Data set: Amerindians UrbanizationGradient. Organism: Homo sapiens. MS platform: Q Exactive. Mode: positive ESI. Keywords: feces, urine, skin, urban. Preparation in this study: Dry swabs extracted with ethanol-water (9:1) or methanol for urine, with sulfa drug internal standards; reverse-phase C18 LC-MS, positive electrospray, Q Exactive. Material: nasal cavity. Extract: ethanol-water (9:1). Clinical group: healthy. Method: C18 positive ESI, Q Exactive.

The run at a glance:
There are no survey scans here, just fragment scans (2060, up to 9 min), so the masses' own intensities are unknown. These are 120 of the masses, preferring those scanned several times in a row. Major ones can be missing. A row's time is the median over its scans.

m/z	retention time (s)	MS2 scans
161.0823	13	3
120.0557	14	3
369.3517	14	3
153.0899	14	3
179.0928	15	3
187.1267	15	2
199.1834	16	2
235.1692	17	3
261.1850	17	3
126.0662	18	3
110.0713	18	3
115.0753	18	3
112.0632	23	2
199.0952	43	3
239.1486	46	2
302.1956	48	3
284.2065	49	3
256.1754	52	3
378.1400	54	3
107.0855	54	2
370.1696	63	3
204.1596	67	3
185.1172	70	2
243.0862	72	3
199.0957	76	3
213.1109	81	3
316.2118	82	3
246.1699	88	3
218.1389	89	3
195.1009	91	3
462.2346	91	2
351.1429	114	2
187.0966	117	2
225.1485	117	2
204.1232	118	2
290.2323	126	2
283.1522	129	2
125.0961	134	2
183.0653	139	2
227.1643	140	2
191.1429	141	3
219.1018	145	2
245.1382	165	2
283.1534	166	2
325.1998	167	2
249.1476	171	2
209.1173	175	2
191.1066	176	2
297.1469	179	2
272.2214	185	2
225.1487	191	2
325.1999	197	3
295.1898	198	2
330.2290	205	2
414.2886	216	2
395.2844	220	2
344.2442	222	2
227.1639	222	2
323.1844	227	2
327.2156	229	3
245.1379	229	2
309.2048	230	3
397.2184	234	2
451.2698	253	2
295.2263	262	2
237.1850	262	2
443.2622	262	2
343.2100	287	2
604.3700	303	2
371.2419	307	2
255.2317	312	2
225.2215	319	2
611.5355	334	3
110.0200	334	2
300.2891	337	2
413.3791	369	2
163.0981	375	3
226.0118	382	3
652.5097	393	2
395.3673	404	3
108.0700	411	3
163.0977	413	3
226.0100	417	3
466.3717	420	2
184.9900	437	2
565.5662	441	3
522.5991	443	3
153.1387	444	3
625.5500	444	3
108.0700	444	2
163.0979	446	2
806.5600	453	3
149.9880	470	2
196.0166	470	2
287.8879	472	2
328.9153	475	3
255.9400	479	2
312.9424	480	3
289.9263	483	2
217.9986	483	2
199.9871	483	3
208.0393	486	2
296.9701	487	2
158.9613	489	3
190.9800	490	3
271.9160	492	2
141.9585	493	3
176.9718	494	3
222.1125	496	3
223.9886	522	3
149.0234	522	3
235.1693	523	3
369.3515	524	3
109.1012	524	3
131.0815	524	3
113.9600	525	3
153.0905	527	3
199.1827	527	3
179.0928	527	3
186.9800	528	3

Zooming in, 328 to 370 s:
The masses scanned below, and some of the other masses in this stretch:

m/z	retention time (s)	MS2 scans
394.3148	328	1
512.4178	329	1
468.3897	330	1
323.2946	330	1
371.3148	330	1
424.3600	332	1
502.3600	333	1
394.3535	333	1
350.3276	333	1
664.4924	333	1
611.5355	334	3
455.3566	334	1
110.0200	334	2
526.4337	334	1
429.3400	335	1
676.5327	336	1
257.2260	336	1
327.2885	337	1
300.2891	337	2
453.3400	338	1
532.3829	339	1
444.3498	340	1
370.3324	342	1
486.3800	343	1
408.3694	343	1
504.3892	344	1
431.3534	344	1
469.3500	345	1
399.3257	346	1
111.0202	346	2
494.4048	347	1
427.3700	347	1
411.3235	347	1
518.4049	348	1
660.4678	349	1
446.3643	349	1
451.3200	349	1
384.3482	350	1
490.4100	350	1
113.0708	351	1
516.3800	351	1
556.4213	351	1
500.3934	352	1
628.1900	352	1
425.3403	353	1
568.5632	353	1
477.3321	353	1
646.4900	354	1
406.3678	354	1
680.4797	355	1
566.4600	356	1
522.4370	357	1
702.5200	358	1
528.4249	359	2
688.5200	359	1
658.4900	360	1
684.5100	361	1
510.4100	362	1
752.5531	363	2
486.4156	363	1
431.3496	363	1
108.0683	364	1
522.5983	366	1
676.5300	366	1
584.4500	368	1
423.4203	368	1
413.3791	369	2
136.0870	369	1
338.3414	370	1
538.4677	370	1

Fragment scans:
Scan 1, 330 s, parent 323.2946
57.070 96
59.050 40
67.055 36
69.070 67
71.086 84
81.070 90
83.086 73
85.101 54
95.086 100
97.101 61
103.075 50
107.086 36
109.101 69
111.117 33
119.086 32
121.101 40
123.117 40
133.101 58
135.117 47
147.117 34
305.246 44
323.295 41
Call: Ion formula C21H39O2+; adduct and structure open. Likely class: Fatty Acyls.
Assigned peaks:
57.070 = C4H9+
59.050 = C3H7O+
67.055 = C5H7+
69.070 = C5H9+
71.086 = C5H11+
81.070 = C6H9+
83.086 = C6H11+
85.101 = C6H13+
95.086 = C7H11+
97.101 = C7H13+
103.075 = C5H11O2+
107.086 = C8H11+
109.101 = C8H13+
111.117 = C8H15+
119.086 = C9H11+
123.117 = C9H15+
135.117 = C10H15+ loss of C11H24O2
147.117 = C11H15+
323.295 = C21H39O2+ precursor

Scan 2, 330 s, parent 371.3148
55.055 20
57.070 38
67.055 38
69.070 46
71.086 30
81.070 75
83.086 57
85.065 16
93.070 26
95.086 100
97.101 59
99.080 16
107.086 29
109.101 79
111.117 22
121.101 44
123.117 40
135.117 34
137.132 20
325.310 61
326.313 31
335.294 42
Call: C22H43O4+; most likely C22H42O4 as [M+H]+. No structure assigned.
Assigned peaks:
55.055 = C4H7+
57.070 = C4H9+
67.055 = C5H7+
69.070 = C5H9+
71.086 = C5H11+
81.070 = C6H9+
83.086 = C6H11+
85.065 = C5H9O+
93.070 = C7H9+
95.086 = C7H11+
97.101 = C7H13+
99.080 = C6H11O+
107.086 = C8H11+
109.101 = C8H13+
111.117 = C8H15+
123.117 = C9H15+
135.117 = C10H15+
137.132 = C10H17+
325.310 = C21H41O2+ loss of CH2O2
335.294 = C22H39O2+ loss of 2 H2O

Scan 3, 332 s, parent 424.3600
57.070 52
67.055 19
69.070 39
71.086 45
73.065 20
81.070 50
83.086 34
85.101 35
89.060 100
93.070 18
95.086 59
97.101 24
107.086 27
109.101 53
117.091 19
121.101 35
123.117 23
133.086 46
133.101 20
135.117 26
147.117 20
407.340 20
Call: [M+NH4]+ of C22H46O6; a weak lead is Laureth-5, CCCCCCCCCCCCOCCOCCOCCOCCOCCO or something close to it.
Assigned peaks:
57.070 = C4H9+
67.055 = C5H7+
69.070 = C5H9+
71.086 = C5H11+
73.065 = C4H9O+
81.070 = C6H9+
83.086 = C6H11+
85.101 = C6H13+
93.070 = C7H9+
95.086 = C7H11+
97.101 = C7H13+
107.086 = C8H11+
109.101 = C8H13+
117.091 = C6H13O2+
123.117 = C9H15+
135.117 = C10H15+
147.117 = C11H15+
407.340 = C22H47O6+ loss of NH3

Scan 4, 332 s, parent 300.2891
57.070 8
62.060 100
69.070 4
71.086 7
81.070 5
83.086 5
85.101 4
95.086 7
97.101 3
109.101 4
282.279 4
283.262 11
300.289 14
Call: [M+H]+, C18H37NO2, CCCCCCCCCCCCCCCC(=O)NCCO, Palmitoylethanolamide [level 2] Chain isomers are possible. Class: Organic acids and derivatives / Carboximidic acids and derivatives.
Assigned peaks:
57.070 = C4H9+
62.060 = C2H8NO+
69.070 = C5H9+
71.086 = C5H11+
81.070 = C6H9+
83.086 = C6H11+
85.101 = C6H13+
95.086 = C7H11+
97.101 = C7H13+
109.101 = C8H13+
282.279 = C18H36NO+ loss of H2O
283.262 = C18H35O2+ loss of NH3
300.289 = C18H38NO2+ precursor

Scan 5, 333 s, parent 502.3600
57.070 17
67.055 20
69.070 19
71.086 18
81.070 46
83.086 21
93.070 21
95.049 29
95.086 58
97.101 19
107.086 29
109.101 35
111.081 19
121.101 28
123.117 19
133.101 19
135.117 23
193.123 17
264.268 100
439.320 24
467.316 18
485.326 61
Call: By mass alone: 135.117 C10H15+, 123.117 C9H15+, 109.101 C8H13+, 107.086 C8H11+, 97.101 C7H13+, 95.086 C7H11+, 93.070 C7H9+, 83.086 C6H11+, 81.070 C6H9+, 71.086 C5H11+, 69.070 C5H9+, 67.055 C5H7+, 57.070 C4H9+.

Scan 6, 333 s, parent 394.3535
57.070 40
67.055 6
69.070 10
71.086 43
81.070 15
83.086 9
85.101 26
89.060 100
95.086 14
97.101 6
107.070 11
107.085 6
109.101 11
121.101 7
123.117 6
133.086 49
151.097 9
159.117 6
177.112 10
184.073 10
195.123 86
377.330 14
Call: C21H48NO5+; most likely C21H44O5 as [M+NH4]+. No structure assigned. Likely class: Organooxygen compounds.
Assigned peaks:
57.070 = C4H9+
67.055 = C5H7+
69.070 = C5H9+
71.086 = C5H11+
81.070 = C6H9+
83.086 = C6H11+
85.101 = C6H13+
95.086 = C7H11+
97.101 = C7H13+
107.070 = C4H11O3+
107.085 = C8H11+
109.101 = C8H13+
123.117 = C9H15+
151.097 = C6H15O4+
159.117 = C12H15+
195.123 = C8H19O5+ loss of C13H29N

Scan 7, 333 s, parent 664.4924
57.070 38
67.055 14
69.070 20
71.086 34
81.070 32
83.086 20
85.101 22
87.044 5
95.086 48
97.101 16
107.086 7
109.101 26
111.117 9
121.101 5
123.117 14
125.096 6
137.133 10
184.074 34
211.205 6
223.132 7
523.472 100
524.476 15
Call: Ion formula C35H71NO8P+; adduct and structure open. Likely class: Glycerophospholipids.
Assigned peaks:
57.070 = C4H9+
67.055 = C5H7+
69.070 = C5H9+
71.086 = C5H11+
81.070 = C6H9+
83.086 = C6H11+
85.101 = C6H13+
87.044 = C4H7O2+
95.086 = C7H11+
97.101 = C7H13+
107.086 = C8H11+
109.101 = C8H13+
111.117 = C8H15+
123.117 = C9H15+
137.133 = C10H17+
184.074 = C5H15NO4P+
211.205 = C14H27O+
223.132 = C13H19O3+
523.472 = C33H63O4+ loss of C2H8NO4P

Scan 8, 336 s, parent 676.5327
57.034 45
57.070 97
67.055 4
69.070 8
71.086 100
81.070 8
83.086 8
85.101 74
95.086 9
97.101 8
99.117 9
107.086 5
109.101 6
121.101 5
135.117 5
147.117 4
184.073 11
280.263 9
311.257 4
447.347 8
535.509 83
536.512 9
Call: By mass alone: 109.101 C8H13+, 99.117 C7H15+, 97.101 C7H13+, 95.086 C7H11+, 85.101 C6H13+, 83.086 C6H11+, 81.070 C6H9+, 71.086 C5H11+, 69.070 C5H9+, 57.070 C4H9+, 57.034 C3H5O+. Formula candidates: C44H70NO4+, score 0.10.

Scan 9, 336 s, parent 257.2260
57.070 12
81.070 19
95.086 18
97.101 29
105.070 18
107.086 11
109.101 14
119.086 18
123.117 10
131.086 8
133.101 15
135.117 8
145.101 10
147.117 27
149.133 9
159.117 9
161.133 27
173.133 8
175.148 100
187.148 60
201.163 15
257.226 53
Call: Ion formula C19H29+; adduct and structure open.
Assigned peaks:
57.070 = C4H9+
81.070 = C6H9+ loss of C13H20
95.086 = C7H11+ loss of C12H18
97.101 = C7H13+ loss of C12H16
105.070 = C8H9+ loss of C11H20
107.086 = C8H11+ loss of C11H18
109.101 = C8H13+ loss of C11H16
119.086 = C9H11+ loss of C10H18
123.117 = C9H15+ loss of C10H14
131.086 = C10H11+ loss of C9H18
135.117 = C10H15+ loss of C9H14
145.101 = C11H13+ loss of C8H16
147.117 = C11H15+ loss of C8H14
149.133 = C11H17+ loss of C8H12
159.117 = C12H15+ loss of C7H14
161.133 = C12H17+ loss of C7H12
173.133 = C13H17+ loss of C6H12
175.148 = C13H19+ loss of C6H10
187.148 = C14H19+ loss of C5H10
201.163 = C15H21+ loss of C4H8
257.226 = C19H29+ precursor

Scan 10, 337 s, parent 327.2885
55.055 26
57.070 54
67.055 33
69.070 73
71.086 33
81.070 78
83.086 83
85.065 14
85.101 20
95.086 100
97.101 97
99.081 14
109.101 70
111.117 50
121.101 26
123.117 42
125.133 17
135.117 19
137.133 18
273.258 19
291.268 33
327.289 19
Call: Ion formula C20H39O3+; adduct and structure open.
Assigned peaks:
55.055 = C4H7+
57.070 = C4H9+
67.055 = C5H7+
69.070 = C5H9+
71.086 = C5H11+
81.070 = C6H9+
83.086 = C6H11+
85.065 = C5H9O+
85.101 = C6H13+
95.086 = C7H11+
97.101 = C7H13+
99.081 = C6H11O+
109.101 = C8H13+
111.117 = C8H15+
123.117 = C9H15+
125.133 = C9H17+
135.117 = C10H15+
137.133 = C10H17+ loss of C10H22O3
273.258 = C20H33+ loss of 3 H2O
291.268 = C20H35O+ loss of 2 H2O
327.289 = C20H39O3+ precursor

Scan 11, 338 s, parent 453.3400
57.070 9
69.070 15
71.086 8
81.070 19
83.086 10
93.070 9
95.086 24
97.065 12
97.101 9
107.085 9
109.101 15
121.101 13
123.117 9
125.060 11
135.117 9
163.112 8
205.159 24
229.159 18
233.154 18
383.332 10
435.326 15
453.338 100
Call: Ion formula C30H45O3+; adduct and structure open.
Assigned peaks:
57.070 = C4H9+
69.070 = C5H9+
71.086 = C5H11+
81.070 = C6H9+
83.086 = C6H11+
93.070 = C7H9+
95.086 = C7H11+
97.065 = C6H9O+
97.101 = C7H13+
107.085 = C8H11+
109.101 = C8H13+
123.117 = C9H15+
125.060 = C7H9O2+
135.117 = C10H15+
163.112 = C11H15O+
205.159 = C14H21O+
229.159 = C16H21O+
233.154 = C15H21O2+
383.332 = C27H43O+ loss of C3H2O2
435.326 = C30H43O2+ loss of H2O
453.338 = C30H45O3+ precursor

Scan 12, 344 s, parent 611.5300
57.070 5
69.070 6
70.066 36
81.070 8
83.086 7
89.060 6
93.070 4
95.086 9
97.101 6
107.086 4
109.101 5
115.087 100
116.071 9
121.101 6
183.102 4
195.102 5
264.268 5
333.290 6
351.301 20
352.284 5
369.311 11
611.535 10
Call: By mass alone: 116.071 C5H10NO2+, 115.087 C5H11N2O+, 109.101 C8H13+, 97.101 C7H13+, 95.086 C7H11+, 89.060 C4H9O2+, 83.086 C6H11+, 81.070 C6H9+, 70.066 C4H8N+, 69.070 C5H9+, 57.070 C4H9+. Possible markers: 70.066 (proline immonium).

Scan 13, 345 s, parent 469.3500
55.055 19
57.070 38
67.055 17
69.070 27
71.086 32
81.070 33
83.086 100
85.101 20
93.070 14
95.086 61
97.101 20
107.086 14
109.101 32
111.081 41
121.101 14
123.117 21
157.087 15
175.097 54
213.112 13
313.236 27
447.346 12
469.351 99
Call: Tentative composition C27H49O6+.
Assigned peaks:
55.055 = C4H7+
57.070 = C4H9+
67.055 = C5H7+
69.070 = C5H9+
71.086 = C5H11+
81.070 = C6H9+
83.086 = C6H11+
85.101 = C6H13+
93.070 = C7H9+
95.086 = C7H11+
97.101 = C7H13+
107.086 = C8H11+
109.101 = C8H13+
111.081 = C7H11O+
123.117 = C9H15+
157.087 = C8H13O3+
175.097 = C8H15O4+
213.112 = C11H17O4+
313.236 = C18H33O4+ loss of C9H16O2
469.351 = C27H49O6+ precursor

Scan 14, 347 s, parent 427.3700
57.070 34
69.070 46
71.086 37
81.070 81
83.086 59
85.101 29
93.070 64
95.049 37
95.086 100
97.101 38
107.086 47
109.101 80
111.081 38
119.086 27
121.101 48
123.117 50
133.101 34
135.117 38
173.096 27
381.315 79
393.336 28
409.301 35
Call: By mass alone: 135.117 C10H15+, 123.117 C9H15+, 119.086 C9H11+, 109.101 C8H13+, 107.086 C8H11+, 97.101 C7H13+, 95.086 C7H11+, 93.070 C7H9+, 85.101 C6H13+, 83.086 C6H11+, 81.070 C6H9+, 71.086 C5H11+, 69.070 C5H9+, 57.070 C4H9+. Formula candidates: C28H47N2O+, score 0.09.

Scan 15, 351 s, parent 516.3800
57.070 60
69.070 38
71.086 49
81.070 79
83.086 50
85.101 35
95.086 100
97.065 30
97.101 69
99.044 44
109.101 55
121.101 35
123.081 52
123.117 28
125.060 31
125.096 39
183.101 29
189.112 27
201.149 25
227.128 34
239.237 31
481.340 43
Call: By mass alone: 123.117 C9H15+, 109.101 C8H13+, 97.101 C7H13+, 95.086 C7H11+, 85.101 C6H13+, 83.086 C6H11+, 81.070 C6H9+, 71.086 C5H11+, 69.070 C5H9+, 57.070 C4H9+. Formula candidates: C30H50N3O4+, score 0.16.

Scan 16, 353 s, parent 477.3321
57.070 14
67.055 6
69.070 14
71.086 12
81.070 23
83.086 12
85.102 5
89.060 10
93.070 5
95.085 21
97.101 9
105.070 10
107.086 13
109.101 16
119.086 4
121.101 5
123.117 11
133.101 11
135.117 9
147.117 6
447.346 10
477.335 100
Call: By mass alone: 147.117 C11H15+, 135.117 C10H15+, 123.117 C9H15+, 119.086 C9H11+, 109.101 C8H13+, 107.086 C8H11+, 105.070 C8H9+, 97.101 C7H13+, 95.085 C7H11+, 93.070 C7H9+, 89.060 C4H9O2+, 85.102 C6H13+, 83.086 C6H11+, 81.070 C6H9+, 71.086 C5H11+, 69.070 C5H9+, 67.055 C5H7+, 57.070 C4H9+. Possible markers: 89.060 (polyethylene glycol unit). Formula candidates: C27H45N2O5+, score 0.28.

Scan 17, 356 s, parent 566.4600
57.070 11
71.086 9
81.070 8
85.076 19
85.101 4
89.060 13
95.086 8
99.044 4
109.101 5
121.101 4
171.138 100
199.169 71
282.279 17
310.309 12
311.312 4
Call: C30H64NO8+; most likely C30H60O8 as [M+NH4]+. No structure assigned.
Structure candidates for C30H60O8 [M+NH4]+, most likely first:
0.23 CCCCCCCCCC(=O)OCCOCCOCCOCCOCCOCCOCCCCCCCC
0.20 CCCCCCCCCCOCCOCCOCCOCCOCCOCCOC(=O)CCCCCCC
0.57 other
Assigned peaks:
57.070 = C4H9+
71.086 = C5H11+
81.070 = C6H9+
85.101 = C6H13+
95.086 = C7H11+
99.044 = C5H7O2+
109.101 = C8H13+
171.138 = C10H19O2+
199.169 = C12H23O2+
282.279 = C18H36NO+

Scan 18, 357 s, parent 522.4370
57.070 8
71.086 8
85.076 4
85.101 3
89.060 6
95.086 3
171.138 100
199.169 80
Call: Tentative composition C28H60NO7+.
Structure candidates for C28H56O7 [M+NH4]+, most likely first:
0.37 CCCCCCCCCC(=O)OCCOCCOCCOCCOCCOCCCCCCCC
0.10 CCCCCCCCCCOCCOCCOCCOCCOCCOC(=O)CCCCCCC
0.53 other
Assigned peaks:
57.070 = C4H9+
71.086 = C5H11+
171.138 = C10H19O2+
199.169 = C12H23O2+

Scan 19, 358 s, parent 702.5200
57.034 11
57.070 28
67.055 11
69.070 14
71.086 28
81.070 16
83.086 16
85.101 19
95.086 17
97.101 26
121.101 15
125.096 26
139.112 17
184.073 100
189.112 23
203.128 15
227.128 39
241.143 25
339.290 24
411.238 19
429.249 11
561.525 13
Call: By mass alone: 97.101 C7H13+, 95.086 C7H11+, 85.101 C6H13+, 83.086 C6H11+, 81.070 C6H9+, 71.086 C5H11+, 69.070 C5H9+, 67.055 C5H7+, 57.070 C4H9+, 57.034 C3H5O+.

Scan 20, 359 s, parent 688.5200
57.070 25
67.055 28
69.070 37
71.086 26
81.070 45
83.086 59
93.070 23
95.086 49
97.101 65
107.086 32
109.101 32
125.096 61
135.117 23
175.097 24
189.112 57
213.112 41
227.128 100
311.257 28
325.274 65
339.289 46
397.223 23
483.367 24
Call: Tentative composition C34H74NO12+. This spectrum alone may not be enough to confirm it.
Structure candidates for C34H70O12 [M+NH4]+, most likely first:
0.11 CCCCCCCCOCC(C)OCC(C)OCC(C)OCC(C)OCCOCCOCCOCCOCCOCCOCCO (in silico)
0.89 other
Assigned peaks:
57.070 = C4H9+
67.055 = C5H7+
69.070 = C5H9+
71.086 = C5H11+
81.070 = C6H9+
83.086 = C6H11+
93.070 = C7H9+
95.086 = C7H11+
97.101 = C7H13+
107.086 = C8H11+
109.101 = C8H13+
135.117 = C10H15+
175.097 = C8H15O4+
189.112 = C9H17O4+
213.112 = C11H17O4+
227.128 = C12H19O4+
311.257 = C19H35O3+
325.274 = C20H37O3+
339.289 = C21H39O3+

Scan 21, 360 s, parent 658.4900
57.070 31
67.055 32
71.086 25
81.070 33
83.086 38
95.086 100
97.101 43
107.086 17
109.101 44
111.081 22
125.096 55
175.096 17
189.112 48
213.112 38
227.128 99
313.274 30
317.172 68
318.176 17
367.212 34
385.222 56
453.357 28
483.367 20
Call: Tentative composition C36H68NO9+.
Assigned peaks:
57.070 = C4H9+
67.055 = C5H7+
71.086 = C5H11+
81.070 = C6H9+
83.086 = C6H11+
95.086 = C7H11+
97.101 = C7H13+
107.086 = C8H11+
109.101 = C8H13+
111.081 = C7H11O+
175.096 = C8H15O4+
189.112 = C9H17O4+
213.112 = C11H17O4+
227.128 = C12H19O4+
313.274 = C19H37O3+
385.222 = C20H33O7+
453.357 = C27H49O5+
483.367 = C28H51O6+ loss of C8H17NO3

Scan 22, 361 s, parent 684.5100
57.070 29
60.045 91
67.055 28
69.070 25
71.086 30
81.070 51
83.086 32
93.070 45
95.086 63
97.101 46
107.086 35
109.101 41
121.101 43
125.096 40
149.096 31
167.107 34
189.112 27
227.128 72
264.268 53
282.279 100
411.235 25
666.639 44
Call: By mass alone: 109.101 C8H13+, 107.086 C8H11+, 97.101 C7H13+, 95.086 C7H11+, 93.070 C7H9+, 83.086 C6H11+, 81.070 C6H9+, 71.086 C5H11+, 69.070 C5H9+, 67.055 C5H7+, 60.045 C2H6NO+, 57.070 C4H9+.

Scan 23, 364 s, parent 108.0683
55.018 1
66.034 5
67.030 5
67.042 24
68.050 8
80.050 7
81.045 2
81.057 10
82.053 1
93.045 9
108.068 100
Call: Precursor loses HCN to 81.057. By mass alone: 93.045 C5H5N2+, 81.045 C4H5N2+, 80.050 C5H6N+, 68.050 C4H6N+, 67.030 C3H3N2+, 66.034 C4H4N+.

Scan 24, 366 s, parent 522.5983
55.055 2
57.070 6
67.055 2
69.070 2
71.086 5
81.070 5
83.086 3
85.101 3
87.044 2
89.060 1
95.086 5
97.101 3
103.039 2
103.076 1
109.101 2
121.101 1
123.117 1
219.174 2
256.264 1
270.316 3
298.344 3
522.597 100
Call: Ion formula C36H76N+; adduct and structure open.

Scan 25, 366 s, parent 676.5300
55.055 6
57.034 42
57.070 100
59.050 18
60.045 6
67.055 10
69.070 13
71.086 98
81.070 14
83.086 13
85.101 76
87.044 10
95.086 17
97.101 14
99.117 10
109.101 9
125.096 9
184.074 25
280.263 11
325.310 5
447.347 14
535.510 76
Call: Precursor loses C2H8NO4P to 535.510. By mass alone: 109.101 C8H13+, 99.117 C7H15+, 97.101 C7H13+, 95.086 C7H11+, 87.044 C4H7O2+, 85.101 C6H13+, 83.086 C6H11+, 81.070 C6H9+, 71.086 C5H11+, 69.070 C5H9+, 67.055 C5H7+, 60.045 C2H6NO+, 59.050 C3H7O+, 57.070 C4H9+, 57.034 C3H5O+, 55.055 C4H7+. Formula candidates: C37H75NO7P+, score 0.31; C44H70NO4+, score 0.15. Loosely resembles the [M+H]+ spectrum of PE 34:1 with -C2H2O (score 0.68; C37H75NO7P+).

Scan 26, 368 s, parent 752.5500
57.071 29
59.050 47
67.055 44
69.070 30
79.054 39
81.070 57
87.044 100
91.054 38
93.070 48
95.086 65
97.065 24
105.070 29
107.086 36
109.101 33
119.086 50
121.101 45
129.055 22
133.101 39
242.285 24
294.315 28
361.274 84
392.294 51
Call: By mass alone: 119.086 C9H11+, 109.101 C8H13+, 107.086 C8H11+, 105.070 C8H9+, 95.086 C7H11+, 93.070 C7H9+, 91.054 C7H7+, 87.044 C4H7O2+, 81.070 C6H9+, 79.054 C6H7+, 69.070 C5H9+, 67.055 C5H7+, 59.050 C3H7O+, 57.071 C4H9+. Possible markers: 91.054 (benzyl or tropylium).

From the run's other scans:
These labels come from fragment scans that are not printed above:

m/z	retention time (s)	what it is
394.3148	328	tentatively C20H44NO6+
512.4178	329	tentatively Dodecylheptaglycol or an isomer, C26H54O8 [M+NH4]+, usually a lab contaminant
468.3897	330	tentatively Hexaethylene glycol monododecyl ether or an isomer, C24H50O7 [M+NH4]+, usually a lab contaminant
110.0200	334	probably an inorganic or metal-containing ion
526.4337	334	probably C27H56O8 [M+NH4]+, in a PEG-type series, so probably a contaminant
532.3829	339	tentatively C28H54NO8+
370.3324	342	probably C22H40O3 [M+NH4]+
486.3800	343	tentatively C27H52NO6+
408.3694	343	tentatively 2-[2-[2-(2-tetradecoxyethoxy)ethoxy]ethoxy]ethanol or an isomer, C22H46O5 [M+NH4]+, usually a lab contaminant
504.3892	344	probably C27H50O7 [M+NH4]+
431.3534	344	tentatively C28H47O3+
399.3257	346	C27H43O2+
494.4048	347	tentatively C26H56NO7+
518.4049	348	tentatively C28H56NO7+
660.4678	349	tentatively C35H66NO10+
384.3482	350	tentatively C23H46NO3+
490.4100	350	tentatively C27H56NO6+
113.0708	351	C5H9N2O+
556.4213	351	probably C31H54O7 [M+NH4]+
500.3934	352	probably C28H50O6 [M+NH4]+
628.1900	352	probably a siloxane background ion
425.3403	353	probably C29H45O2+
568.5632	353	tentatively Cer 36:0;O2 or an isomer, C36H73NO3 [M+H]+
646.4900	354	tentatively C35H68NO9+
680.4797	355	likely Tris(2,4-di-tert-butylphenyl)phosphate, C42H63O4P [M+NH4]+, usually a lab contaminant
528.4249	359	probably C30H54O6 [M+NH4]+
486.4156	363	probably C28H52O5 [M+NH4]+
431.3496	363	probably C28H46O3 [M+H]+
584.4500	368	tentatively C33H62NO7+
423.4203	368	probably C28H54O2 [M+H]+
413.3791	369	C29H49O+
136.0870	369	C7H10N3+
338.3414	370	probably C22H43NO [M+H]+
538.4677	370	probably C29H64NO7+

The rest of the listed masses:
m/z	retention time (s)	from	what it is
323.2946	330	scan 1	C21H39O2+
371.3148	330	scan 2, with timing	probably [M+H-2H2O]+ of the molecule that gives 424.3600 (tentatively Laureth-5 or an isomer), usually a lab contaminant
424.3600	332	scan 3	tentatively Laureth-5 or an isomer, C22H46O6 [M+NH4]+, usually a lab contaminant
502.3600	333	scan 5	not assigned
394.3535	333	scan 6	probably C21H44O5 [M+NH4]+, in a PEG-type series, so probably a contaminant
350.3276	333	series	likely a PEG-type polymer or detergent, in a series with steps of C2H4O
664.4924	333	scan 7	C35H71NO8P+
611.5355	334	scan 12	not assigned
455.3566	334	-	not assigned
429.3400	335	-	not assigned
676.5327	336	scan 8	not assigned
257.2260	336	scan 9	C19H29+
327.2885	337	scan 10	C20H39O3+
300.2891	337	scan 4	putatively Palmitoylethanolamide or an isomer, C18H37NO2 [M+H]+
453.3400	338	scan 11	C30H45O3+
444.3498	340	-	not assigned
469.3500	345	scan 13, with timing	probably [M+H-H2O]+ of the molecule that gives 504.3892 (C27H50O7)
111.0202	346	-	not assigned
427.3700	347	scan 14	not assigned
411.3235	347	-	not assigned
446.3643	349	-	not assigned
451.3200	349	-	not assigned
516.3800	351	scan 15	not assigned
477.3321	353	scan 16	not assigned
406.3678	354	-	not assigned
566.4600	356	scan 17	probably C30H60O8 [M+NH4]+
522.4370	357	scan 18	tentatively C28H60NO7+
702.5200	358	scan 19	not assigned
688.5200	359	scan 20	tentatively C34H74NO12+
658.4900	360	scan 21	tentatively C36H68NO9+
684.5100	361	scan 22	not assigned
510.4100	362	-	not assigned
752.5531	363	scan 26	not assigned
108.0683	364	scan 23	not assigned
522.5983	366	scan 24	probably C36H76N+
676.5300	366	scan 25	not assigned

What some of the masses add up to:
- At 332 s, 2 masses probably come from one molecule, tentatively Laureth-5 or an isomer (C22H46O6), usually a lab contaminant: 424.3600 [M+NH4]+ and 371.3148 [M+H-2H2O]+.
- At 344 s, 2 masses probably come from one molecule, C27H50O7: 504.3892 [M+NH4]+ and 469.3500 [M+H-H2O]+.